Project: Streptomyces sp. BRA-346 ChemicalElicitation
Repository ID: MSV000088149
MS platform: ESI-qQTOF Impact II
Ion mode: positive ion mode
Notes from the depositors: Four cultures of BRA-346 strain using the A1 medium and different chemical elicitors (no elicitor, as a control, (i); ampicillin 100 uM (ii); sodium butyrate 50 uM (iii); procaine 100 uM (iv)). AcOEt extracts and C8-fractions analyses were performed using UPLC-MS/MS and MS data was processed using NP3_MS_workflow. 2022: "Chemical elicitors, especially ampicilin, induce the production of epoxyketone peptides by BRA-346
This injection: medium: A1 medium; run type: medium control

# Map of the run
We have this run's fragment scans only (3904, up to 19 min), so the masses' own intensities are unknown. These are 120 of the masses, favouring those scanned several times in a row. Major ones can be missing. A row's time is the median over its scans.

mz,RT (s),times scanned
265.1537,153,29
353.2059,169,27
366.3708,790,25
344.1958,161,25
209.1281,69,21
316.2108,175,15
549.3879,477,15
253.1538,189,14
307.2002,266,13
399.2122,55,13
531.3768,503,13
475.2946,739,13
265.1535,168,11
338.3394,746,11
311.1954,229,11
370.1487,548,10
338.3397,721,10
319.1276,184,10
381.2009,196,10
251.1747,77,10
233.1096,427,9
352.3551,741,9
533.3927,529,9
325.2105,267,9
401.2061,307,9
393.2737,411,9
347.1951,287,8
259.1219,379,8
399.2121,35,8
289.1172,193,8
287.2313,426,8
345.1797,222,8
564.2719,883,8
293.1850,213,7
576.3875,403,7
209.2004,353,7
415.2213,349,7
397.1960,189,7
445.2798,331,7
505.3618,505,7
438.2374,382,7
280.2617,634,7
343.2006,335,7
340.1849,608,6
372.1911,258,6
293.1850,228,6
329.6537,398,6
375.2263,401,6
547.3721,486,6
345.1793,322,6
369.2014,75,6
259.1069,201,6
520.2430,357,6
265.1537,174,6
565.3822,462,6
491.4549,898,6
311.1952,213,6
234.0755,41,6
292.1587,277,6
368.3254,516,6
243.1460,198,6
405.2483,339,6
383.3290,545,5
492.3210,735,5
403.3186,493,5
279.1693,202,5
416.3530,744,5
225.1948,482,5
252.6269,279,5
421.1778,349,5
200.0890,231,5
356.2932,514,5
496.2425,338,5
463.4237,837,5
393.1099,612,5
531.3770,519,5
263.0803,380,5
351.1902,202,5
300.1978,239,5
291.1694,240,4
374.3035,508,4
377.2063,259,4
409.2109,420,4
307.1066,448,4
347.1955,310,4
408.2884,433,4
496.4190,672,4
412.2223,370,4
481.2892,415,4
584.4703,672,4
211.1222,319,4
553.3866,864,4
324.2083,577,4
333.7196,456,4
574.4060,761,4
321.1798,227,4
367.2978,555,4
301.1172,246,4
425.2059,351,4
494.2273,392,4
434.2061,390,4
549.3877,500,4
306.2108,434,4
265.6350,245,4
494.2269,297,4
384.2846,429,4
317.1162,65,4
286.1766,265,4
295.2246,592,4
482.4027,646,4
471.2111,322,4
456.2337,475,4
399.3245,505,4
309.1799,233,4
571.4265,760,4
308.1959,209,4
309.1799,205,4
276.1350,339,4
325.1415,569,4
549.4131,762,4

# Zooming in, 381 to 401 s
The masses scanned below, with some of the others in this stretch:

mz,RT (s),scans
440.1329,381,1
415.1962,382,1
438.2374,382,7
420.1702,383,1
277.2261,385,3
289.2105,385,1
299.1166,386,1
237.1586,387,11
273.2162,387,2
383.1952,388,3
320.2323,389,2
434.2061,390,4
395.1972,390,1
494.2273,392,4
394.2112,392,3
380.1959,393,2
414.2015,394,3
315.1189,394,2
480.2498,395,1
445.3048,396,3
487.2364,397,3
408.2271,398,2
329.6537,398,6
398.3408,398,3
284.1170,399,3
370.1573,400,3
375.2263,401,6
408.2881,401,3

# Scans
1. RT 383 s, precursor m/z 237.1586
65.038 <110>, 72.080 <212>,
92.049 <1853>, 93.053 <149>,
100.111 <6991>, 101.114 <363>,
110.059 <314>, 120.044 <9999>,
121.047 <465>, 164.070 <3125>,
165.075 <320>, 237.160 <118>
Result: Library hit: Procaine; C13H20N2O2; [M+H]+; CCN(CC)CCOC(=O)c1ccc(N)cc1. (Benzenoids > Benzene and substituted derivatives).
Peak formulas, by exact mass: 72.080: C4H10N+ from *N(CC)CC; 92.049: C6H6N+ loss of C7H15NO2; 100.111: C6H14N+ loss of C7H7NO2; 164.070: C9H10NO2+ from *CCOC(=O)c1ccc(N)cc1; 237.160: precursor

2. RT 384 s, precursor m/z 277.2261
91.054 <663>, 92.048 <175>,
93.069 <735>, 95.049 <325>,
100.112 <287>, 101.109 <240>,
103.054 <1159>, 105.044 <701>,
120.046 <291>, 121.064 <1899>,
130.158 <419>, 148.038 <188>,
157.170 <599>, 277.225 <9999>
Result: Tentative composition C17H29N2O+. Estimated probability 0.51.
Chance of each structure for C17H28N2O [M+H]+: CCCCN(C=NCCc1ccc(O)cc1)CCCC (in silico): 0.10; other: 0.90
Peak formulas, by exact mass: 91.054: C7H7+ loss of C10H22N2O; 92.048: C6H6N+ loss of C11H23NO; 93.069: C7H9+ loss of C10H20N2O; 95.049: C6H7O+ loss of C11H22N2; 100.112: C6H14N+ loss of C11H15NO; 103.054: C8H7+ loss of C9H22N2O; 105.044: C6H5N2+ loss of C11H24O; 121.064: C8H9O+ loss of C9H20N2; 130.158: C8H20N+ loss of C9H9NO; 157.170: C9H21N2+ loss of C8H8O; 277.225: precursor

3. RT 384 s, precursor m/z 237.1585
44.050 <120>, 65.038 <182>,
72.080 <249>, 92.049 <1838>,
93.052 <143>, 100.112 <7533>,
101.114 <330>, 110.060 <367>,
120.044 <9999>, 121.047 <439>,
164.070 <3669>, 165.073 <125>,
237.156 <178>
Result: Procaine, C13H20N2O2, [M+H]+, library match (level 2). SMILES CCN(CC)CCOC(=O)c1ccc(N)cc1. Class: Benzenoids / Benzene and substituted derivatives.
Peak formulas, by exact mass: 72.080: C4H10N+ from *N(CC)CC; 92.049: C6H6N+ loss of C7H15NO2; 100.112: C6H14N+ loss of C7H7NO2; 164.070: C9H10NO2+ from *CCOC(=O)c1ccc(N)cc1; 237.156: precursor

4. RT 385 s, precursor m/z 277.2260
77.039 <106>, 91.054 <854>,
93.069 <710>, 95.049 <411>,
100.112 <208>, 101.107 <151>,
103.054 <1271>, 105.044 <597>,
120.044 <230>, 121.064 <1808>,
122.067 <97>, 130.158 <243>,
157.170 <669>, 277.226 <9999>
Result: Tentative composition C17H29N2O+. Estimated probability 0.51.
Chance of each structure for C17H28N2O [M+H]+: CCCCN(C=NCCc1ccc(O)cc1)CCCC (in silico): 0.10; other: 0.90
Peak formulas, by exact mass: 77.039: C6H5+; 91.054: C7H7+ loss of C10H22N2O; 93.069: C7H9+ loss of C10H20N2O; 95.049: C6H7O+ loss of C11H22N2; 100.112: C6H14N+ loss of C11H15NO; 101.107: C5H13N2+ loss of C12H16O; 103.054: C8H7+ loss of C9H22N2O; 105.044: C6H5N2+ loss of C11H24O; 121.064: C8H9O+ loss of C9H20N2; 130.158: C8H20N+ loss of C9H9NO; 157.170: C9H21N2+ loss of C8H8O; 277.226: precursor

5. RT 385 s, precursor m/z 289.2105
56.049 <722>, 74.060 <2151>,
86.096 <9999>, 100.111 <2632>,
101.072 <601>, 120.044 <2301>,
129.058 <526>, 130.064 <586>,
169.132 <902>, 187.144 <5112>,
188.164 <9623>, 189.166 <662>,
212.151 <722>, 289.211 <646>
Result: C14H29N2O4+; most likely C14H28N2O4 as [M+H]+. No structure assigned. Estimated probability 0.88. Likely class: Carboxylic acids and derivatives.
Peak formulas, by exact mass: 56.049: C3H6N+; 74.060: C3H8NO+; 86.096: C5H12N+; 100.111: C6H14N+ loss of C8H15NO4; 130.064: C9H8N+; 169.132: C9H17N2O+ loss of C5H12O3; 187.144: C9H19N2O2+ loss of C5H10O2; 188.164: C10H22NO2+ loss of C4H7NO2; 289.211: precursor

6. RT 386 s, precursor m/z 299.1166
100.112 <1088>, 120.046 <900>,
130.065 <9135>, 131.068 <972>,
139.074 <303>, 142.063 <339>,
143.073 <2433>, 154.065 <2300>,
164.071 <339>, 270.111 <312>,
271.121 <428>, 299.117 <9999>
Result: Tentative composition C20H15N2O+. Estimated probability 0.75.
Peak formulas, by exact mass: 130.065: C9H8N+ loss of C11H7NO; 154.065: C11H8N+ loss of C9H7NO; 271.121: C19H15N2+ loss of CO; 299.117: precursor

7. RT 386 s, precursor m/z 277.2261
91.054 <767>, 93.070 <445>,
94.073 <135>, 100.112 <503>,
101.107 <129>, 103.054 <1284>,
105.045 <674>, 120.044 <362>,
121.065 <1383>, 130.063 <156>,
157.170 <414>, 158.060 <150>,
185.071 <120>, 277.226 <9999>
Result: Tentative composition C17H29N2O+. Estimated probability 0.51.
Chance of each structure for C17H28N2O [M+H]+: CCCCN(C=NCCc1ccc(O)cc1)CCCC (in silico): 0.10; other: 0.90
Peak formulas, by exact mass: 91.054: C7H7+ loss of C10H22N2O; 93.070: C7H9+ loss of C10H20N2O; 100.112: C6H14N+ loss of C11H15NO; 101.107: C5H13N2+ loss of C12H16O; 103.054: C8H7+ loss of C9H22N2O; 105.045: C6H5N2+ loss of C11H24O; 121.065: C8H9O+ loss of C9H20N2; 130.063: C9H8N+; 157.170: C9H21N2+ loss of C8H8O; 277.226: precursor

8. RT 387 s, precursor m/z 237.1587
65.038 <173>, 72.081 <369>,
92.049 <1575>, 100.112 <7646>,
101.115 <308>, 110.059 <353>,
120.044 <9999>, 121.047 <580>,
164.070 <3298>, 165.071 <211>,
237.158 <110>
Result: [M+H]+ of Procaine (C13H20N2O2); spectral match. CCN(CC)CCOC(=O)c1ccc(N)cc1 Regioisomers cannot be ruled out by MS2. Compound class: Benzenoids / Benzene and substituted derivatives.
Peak formulas, by exact mass: 72.081: C4H10N+ from *N(CC)CC; 92.049: C6H6N+ loss of C7H15NO2; 100.112: C6H14N+ loss of C7H7NO2; 164.070: C9H10NO2+ from *CCOC(=O)c1ccc(N)cc1; 237.158: precursor

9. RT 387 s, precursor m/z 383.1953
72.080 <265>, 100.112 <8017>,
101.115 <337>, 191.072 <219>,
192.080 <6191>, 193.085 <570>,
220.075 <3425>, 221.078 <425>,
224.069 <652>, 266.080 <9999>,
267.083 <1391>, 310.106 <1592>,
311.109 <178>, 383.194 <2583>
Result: C22H27N2O4+; most likely C22H26N2O4 as [M+H]+. No structure assigned. Estimated probability 1.00. Likely class: Benzene and substituted derivatives.
Peak formulas, by exact mass: 100.112: C6H14N+; 192.080: C14H10N+ loss of C8H17NO4; 220.075: C15H10NO+ loss of C7H17NO3; 224.069: C14H10NO2+ loss of C8H17NO2; 266.080: C16H12NO3+ loss of C6H15NO; 310.106: C18H16NO4+ loss of C4H11N; 383.194: precursor

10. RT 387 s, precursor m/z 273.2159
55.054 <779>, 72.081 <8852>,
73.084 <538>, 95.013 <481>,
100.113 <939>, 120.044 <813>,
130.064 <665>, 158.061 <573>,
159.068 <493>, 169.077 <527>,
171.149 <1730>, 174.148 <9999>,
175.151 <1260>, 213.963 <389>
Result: C14H29N2O3+; most likely C14H28N2O3 as [M+H]+. No structure assigned. Estimated probability 0.97. Likely class: Carboxylic acids and derivatives.
Chance of each structure for C14H28N2O3 [M+H]+: CCCCOC(=O)C(NC(=O)C(N)C(C)C)C(C)C (in silico): 0.15; CC(C)COC(=O)C(NC(=O)C(N)C(C)C)C(C)C (in silico): 0.03; other: 0.82
Peak formulas, by exact mass: 55.054: C4H7+; 72.081: C4H10N+; 95.013: C5H3O2+; 100.113: C6H14N+ loss of C8H15NO3; 130.064: C9H8N+; 171.149: C9H19N2O+ loss of C5H10O2; 174.148: C9H20NO2+ loss of C5H9NO

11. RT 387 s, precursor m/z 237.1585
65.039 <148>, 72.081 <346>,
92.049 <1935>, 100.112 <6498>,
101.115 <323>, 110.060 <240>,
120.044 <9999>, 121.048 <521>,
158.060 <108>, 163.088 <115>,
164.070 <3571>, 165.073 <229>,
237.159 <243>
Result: Neutral formula C13H20N2O2 ([M+H]+); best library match Procaine, SMILES CCN(CC)CCOC(=O)c1ccc(N)cc1. (Benzene and substituted derivatives).
Peak formulas, by exact mass: 72.081: C4H10N+ from *N(CC)CC; 92.049: C6H6N+ loss of C7H15NO2; 100.112: C6H14N+ loss of C7H7NO2; 164.070: C9H10NO2+ from *CCOC(=O)c1ccc(N)cc1; 237.159: precursor

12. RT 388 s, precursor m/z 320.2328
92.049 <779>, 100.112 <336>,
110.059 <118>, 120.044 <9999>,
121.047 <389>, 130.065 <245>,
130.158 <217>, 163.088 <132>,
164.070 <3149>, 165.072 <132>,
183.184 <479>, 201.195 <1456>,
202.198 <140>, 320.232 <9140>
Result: By mass alone: 92.049 C6H6N+. Tentative formulas, best first: C18H30N3O2+, score 0.17. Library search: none.

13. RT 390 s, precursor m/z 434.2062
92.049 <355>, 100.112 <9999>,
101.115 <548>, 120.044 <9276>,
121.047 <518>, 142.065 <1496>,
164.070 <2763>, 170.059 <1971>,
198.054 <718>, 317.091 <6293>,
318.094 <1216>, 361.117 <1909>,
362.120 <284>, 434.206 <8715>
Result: By mass alone: 142.065 C10H8N+, 100.112 C6H14N+. Tentative formulas, best first: C25H28N3O4+, score 0.15. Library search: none.

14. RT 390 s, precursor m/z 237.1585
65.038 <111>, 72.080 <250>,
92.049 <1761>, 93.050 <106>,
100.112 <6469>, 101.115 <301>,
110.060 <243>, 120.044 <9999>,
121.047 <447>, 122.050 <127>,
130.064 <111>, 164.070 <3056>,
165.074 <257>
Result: Neutral formula C13H20N2O2 ([M+H]+); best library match Procaine, SMILES c1cc(N)ccc1C(=O)OCCN(CC)CC. Belongs to Benzenoids / Benzene and substituted derivatives.
Peak formulas, by exact mass: 72.080: C4H10N+ from *N(CC)CC; 92.049: C6H6N+ loss of C7H15NO2; 100.112: C6H14N+ loss of C7H7NO2; 164.070: C9H10NO2+ from *CCOC(=O)c1ccc(N)cc1

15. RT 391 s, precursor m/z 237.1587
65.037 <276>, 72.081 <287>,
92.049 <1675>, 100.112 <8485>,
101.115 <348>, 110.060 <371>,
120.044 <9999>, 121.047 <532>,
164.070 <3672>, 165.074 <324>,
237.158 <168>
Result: [M+H]+, C13H20N2O2, CCN(CC)CCOC(=O)c1ccc(N)cc1, Procaine [level 2]. Belongs to Benzene and substituted derivatives.
Peak formulas, by exact mass: 72.081: C4H10N+ from *N(CC)CC; 92.049: C6H6N+ loss of C7H15NO2; 100.112: C6H14N+ loss of C7H7NO2; 164.070: C9H10NO2+ from *CCOC(=O)c1ccc(N)cc1; 237.158: precursor

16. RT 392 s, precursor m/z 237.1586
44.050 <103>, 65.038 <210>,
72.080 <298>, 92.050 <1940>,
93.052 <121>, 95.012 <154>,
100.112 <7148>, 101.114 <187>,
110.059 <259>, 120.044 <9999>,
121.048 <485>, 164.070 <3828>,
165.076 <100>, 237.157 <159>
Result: Procaine, C13H20N2O2, [M+H]+, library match (level 2). SMILES CCN(CC)CCOC(=O)c1ccc(N)cc1. Belongs to Benzenoids / Benzene and substituted derivatives.
Peak formulas, by exact mass: 72.080: C4H10N+ from *N(CC)CC; 92.050: C6H6N+ loss of C7H15NO2; 100.112: C6H14N+ loss of C7H7NO2; 164.070: C9H10NO2+ from *CCOC(=O)c1ccc(N)cc1; 237.157: precursor

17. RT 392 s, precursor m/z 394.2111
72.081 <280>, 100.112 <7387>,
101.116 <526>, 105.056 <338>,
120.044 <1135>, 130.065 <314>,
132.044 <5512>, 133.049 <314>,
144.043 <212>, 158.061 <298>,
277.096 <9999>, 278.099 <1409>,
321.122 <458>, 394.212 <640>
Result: C23H28N3O3+; most likely C23H27N3O3 as [M+H]+. No structure assigned. Estimated probability 0.97. Likely class: Benzene and substituted derivatives.
Chance of each structure for C23H27N3O3 [M+H]+: CCN(CC)CCOC(=O)c1ccc(NCC(=O)c2c[nH]c3ccccc23)cc1: 0.12; CCN(CC)CCOC(=O)c1ccc(NC(=O)Cc2c[nH]c3ccccc23)cc1: 0.04; CCN(CC)CCOC(=O)c1ccc(NCc2cc(-c3ccccc3)no2)cc1 (in silico): 0.03; other: 0.81
Peak formulas, by exact mass: 100.112: C6H14N+; 132.044: C8H6NO+; 277.096: C17H13N2O2+ loss of C6H15NO; 321.122: C19H17N2O3+ loss of C4H11N; 394.212: precursor

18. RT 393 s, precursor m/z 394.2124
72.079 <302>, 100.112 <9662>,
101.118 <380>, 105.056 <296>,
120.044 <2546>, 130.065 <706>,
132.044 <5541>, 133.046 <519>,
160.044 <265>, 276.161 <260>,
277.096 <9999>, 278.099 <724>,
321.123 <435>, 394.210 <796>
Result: C23H28N3O3+; most likely C23H27N3O3 as [M+H]+. No structure assigned. Estimated probability 0.97. Likely class: Benzene and substituted derivatives.
Chance of each structure for C23H27N3O3 [M+H]+: CCN(CC)CCOC(=O)c1ccc(NCC(=O)c2c[nH]c3ccccc23)cc1: 0.12; CCN(CC)CCOC(=O)c1ccc(NC(=O)Cc2c[nH]c3ccccc23)cc1: 0.04; CCN(CC)CCOC(=O)c1ccc(NCc2cc(-c3ccccc3)no2)cc1 (in silico): 0.03; other: 0.81
Peak formulas, by exact mass: 100.112: C6H14N+; 130.065: C9H8N+; 132.044: C8H6NO+; 277.096: C17H13N2O2+ loss of C6H15NO; 321.123: C19H17N2O3+ loss of C4H11N; 394.210: precursor

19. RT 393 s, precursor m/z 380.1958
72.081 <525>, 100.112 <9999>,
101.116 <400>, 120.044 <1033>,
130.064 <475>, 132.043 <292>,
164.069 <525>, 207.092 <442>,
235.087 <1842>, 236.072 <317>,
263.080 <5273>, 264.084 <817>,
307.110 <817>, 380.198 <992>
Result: C22H26N3O3+; most likely C22H25N3O3 as [M+H]+. No structure assigned. Estimated probability 0.96. Likely class: Benzene and substituted derivatives.
Chance of each structure for C22H25N3O3 [M+H]+: CCN(CC)CCOC(=O)c1ccc(NC(=O)c2cc3ccccc3[nH]2)cc1 (in silico): 0.11; other: 0.89
Peak formulas, by exact mass: 72.081: C4H10N+; 100.112: C6H14N+; 130.064: C9H8N+; 164.069: C9H10NO2+; 207.092: C14H11N2+ loss of C8H15NO3; 235.087: C15H11N2O+ loss of C7H15NO2; 263.080: C16H11N2O2+ loss of C6H15NO; 380.198: precursor

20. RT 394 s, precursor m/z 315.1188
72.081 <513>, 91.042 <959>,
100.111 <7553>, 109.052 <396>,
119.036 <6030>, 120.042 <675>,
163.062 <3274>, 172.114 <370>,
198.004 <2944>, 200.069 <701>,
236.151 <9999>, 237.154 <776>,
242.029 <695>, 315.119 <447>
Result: By mass alone: 100.111 C6H14N+, 72.081 C4H10N+. No formula scored well. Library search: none.

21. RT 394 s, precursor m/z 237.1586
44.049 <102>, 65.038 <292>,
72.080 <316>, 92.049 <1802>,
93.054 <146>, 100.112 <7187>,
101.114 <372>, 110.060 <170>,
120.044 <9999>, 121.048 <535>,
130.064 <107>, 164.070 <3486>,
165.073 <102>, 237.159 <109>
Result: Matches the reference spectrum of Procaine. Formula C13H20N2O2, ion [M+H]+, structure CCN(CC)CCOC(=O)c1ccc(N)cc1. Belongs to Benzenoids > Benzene and substituted derivatives.
Peak formulas, by exact mass: 72.080: C4H10N+ from *N(CC)CC; 92.049: C6H6N+ loss of C7H15NO2; 100.112: C6H14N+ loss of C7H7NO2; 164.070: C9H10NO2+ from *CCOC(=O)c1ccc(N)cc1; 237.159: precursor

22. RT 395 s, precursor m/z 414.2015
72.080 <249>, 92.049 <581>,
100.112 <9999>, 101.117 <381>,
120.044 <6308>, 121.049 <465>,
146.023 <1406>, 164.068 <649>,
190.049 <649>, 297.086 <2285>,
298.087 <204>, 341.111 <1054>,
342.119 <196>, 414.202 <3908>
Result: Tentative composition C22H28N3O5+. Estimated probability 0.51.
Peak formulas, by exact mass: 92.049: C6H6N+; 100.112: C6H14N+; 164.068: C9H10NO2+; 190.049: C10H8NO3+; 297.086: C16H13N2O4+ loss of C6H15NO; 341.111: C18H17N2O5+ loss of C4H11N; 414.202: precursor

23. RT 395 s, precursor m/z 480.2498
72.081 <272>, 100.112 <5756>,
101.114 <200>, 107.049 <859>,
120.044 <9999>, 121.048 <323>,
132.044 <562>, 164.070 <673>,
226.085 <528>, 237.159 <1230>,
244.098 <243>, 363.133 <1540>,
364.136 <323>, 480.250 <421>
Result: By mass alone: 100.112 C6H14N+. Tentative formulas, best first: C25H39NO6P+, score 0.15. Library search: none.

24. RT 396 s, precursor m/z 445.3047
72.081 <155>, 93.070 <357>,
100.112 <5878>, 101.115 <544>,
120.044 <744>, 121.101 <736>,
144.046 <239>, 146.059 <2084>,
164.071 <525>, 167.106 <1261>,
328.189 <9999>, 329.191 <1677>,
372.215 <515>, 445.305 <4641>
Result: By mass alone: 121.101 C9H13+, 100.112 C6H14N+. Tentative formulas, best first: C26H41N2O4+, score 0.21. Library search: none.

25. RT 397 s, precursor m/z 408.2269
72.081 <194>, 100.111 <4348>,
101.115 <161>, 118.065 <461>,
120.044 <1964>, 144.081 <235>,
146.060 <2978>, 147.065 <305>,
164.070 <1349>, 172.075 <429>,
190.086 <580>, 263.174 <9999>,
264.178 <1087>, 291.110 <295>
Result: By mass alone: 100.111 C6H14N+. Tentative formulas, best first: C24H30N3O3+, score 0.27. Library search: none.

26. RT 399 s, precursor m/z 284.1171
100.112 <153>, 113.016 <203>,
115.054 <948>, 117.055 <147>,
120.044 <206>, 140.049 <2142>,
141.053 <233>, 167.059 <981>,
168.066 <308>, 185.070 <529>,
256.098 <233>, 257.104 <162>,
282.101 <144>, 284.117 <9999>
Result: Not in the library, but it fragments like 1-(Quinolin-8-yl)-9H-pyrido[3,4-b]indole (c1cnc2c(-c3nccc4c3[nH]c3ccccc34)cccc2c1) offset by -12.0000 = -C. Formula C19H13N3, [M+H]+. The scaffold is a hypothesis.
Peak formulas, by exact mass: 115.054: C9H7+ loss of C10H7N3; 140.049: C10H6N+ loss of C9H8N2; 167.059: C11H7N2+ loss of C8H7N; 257.104: C18H13N2+ loss of HCN; 284.117: precursor

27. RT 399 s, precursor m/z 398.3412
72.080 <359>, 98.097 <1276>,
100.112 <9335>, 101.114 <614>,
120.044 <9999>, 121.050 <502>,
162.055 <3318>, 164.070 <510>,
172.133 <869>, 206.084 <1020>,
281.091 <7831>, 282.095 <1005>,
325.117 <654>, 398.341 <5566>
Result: By mass alone: 172.133 C9H18NO2+, 100.112 C6H14N+, 98.097 C6H12N+. No formula scored well. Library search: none.

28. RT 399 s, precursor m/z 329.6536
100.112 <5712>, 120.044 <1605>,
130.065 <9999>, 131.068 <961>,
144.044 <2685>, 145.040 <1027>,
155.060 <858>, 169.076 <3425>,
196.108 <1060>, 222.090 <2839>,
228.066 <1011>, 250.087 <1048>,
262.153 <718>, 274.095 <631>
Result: By mass alone: 100.112 C6H14N+. No formula scored well. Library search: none.

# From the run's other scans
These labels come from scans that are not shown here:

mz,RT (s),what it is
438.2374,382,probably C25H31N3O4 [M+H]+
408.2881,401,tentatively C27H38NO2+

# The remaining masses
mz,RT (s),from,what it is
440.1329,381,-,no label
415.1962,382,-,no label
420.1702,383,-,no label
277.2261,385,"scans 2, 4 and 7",tentatively C17H29N2O+
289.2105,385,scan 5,probably C14H28N2O4 [M+H]+
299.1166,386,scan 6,tentatively C20H15N2O+
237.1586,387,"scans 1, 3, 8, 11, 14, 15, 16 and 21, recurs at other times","putatively Procaine, C13H20N2O2 [M+H]+ (perhaps background, or a peak's tail)"
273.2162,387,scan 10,probably C14H28N2O3 [M+H]+
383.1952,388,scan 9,probably C22H26N2O4 [M+H]+
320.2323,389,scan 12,no label
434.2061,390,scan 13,no label
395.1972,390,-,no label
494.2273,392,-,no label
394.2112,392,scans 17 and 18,probably C23H27N3O3 [M+H]+
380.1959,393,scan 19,probably C22H25N3O3 [M+H]+
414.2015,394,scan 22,tentatively C22H28N3O5+
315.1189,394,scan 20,no label
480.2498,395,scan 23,no label
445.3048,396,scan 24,no label
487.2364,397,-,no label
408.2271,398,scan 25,no label
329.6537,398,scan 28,no label
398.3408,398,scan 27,no label
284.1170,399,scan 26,probably C19H13N3 [M+H]+
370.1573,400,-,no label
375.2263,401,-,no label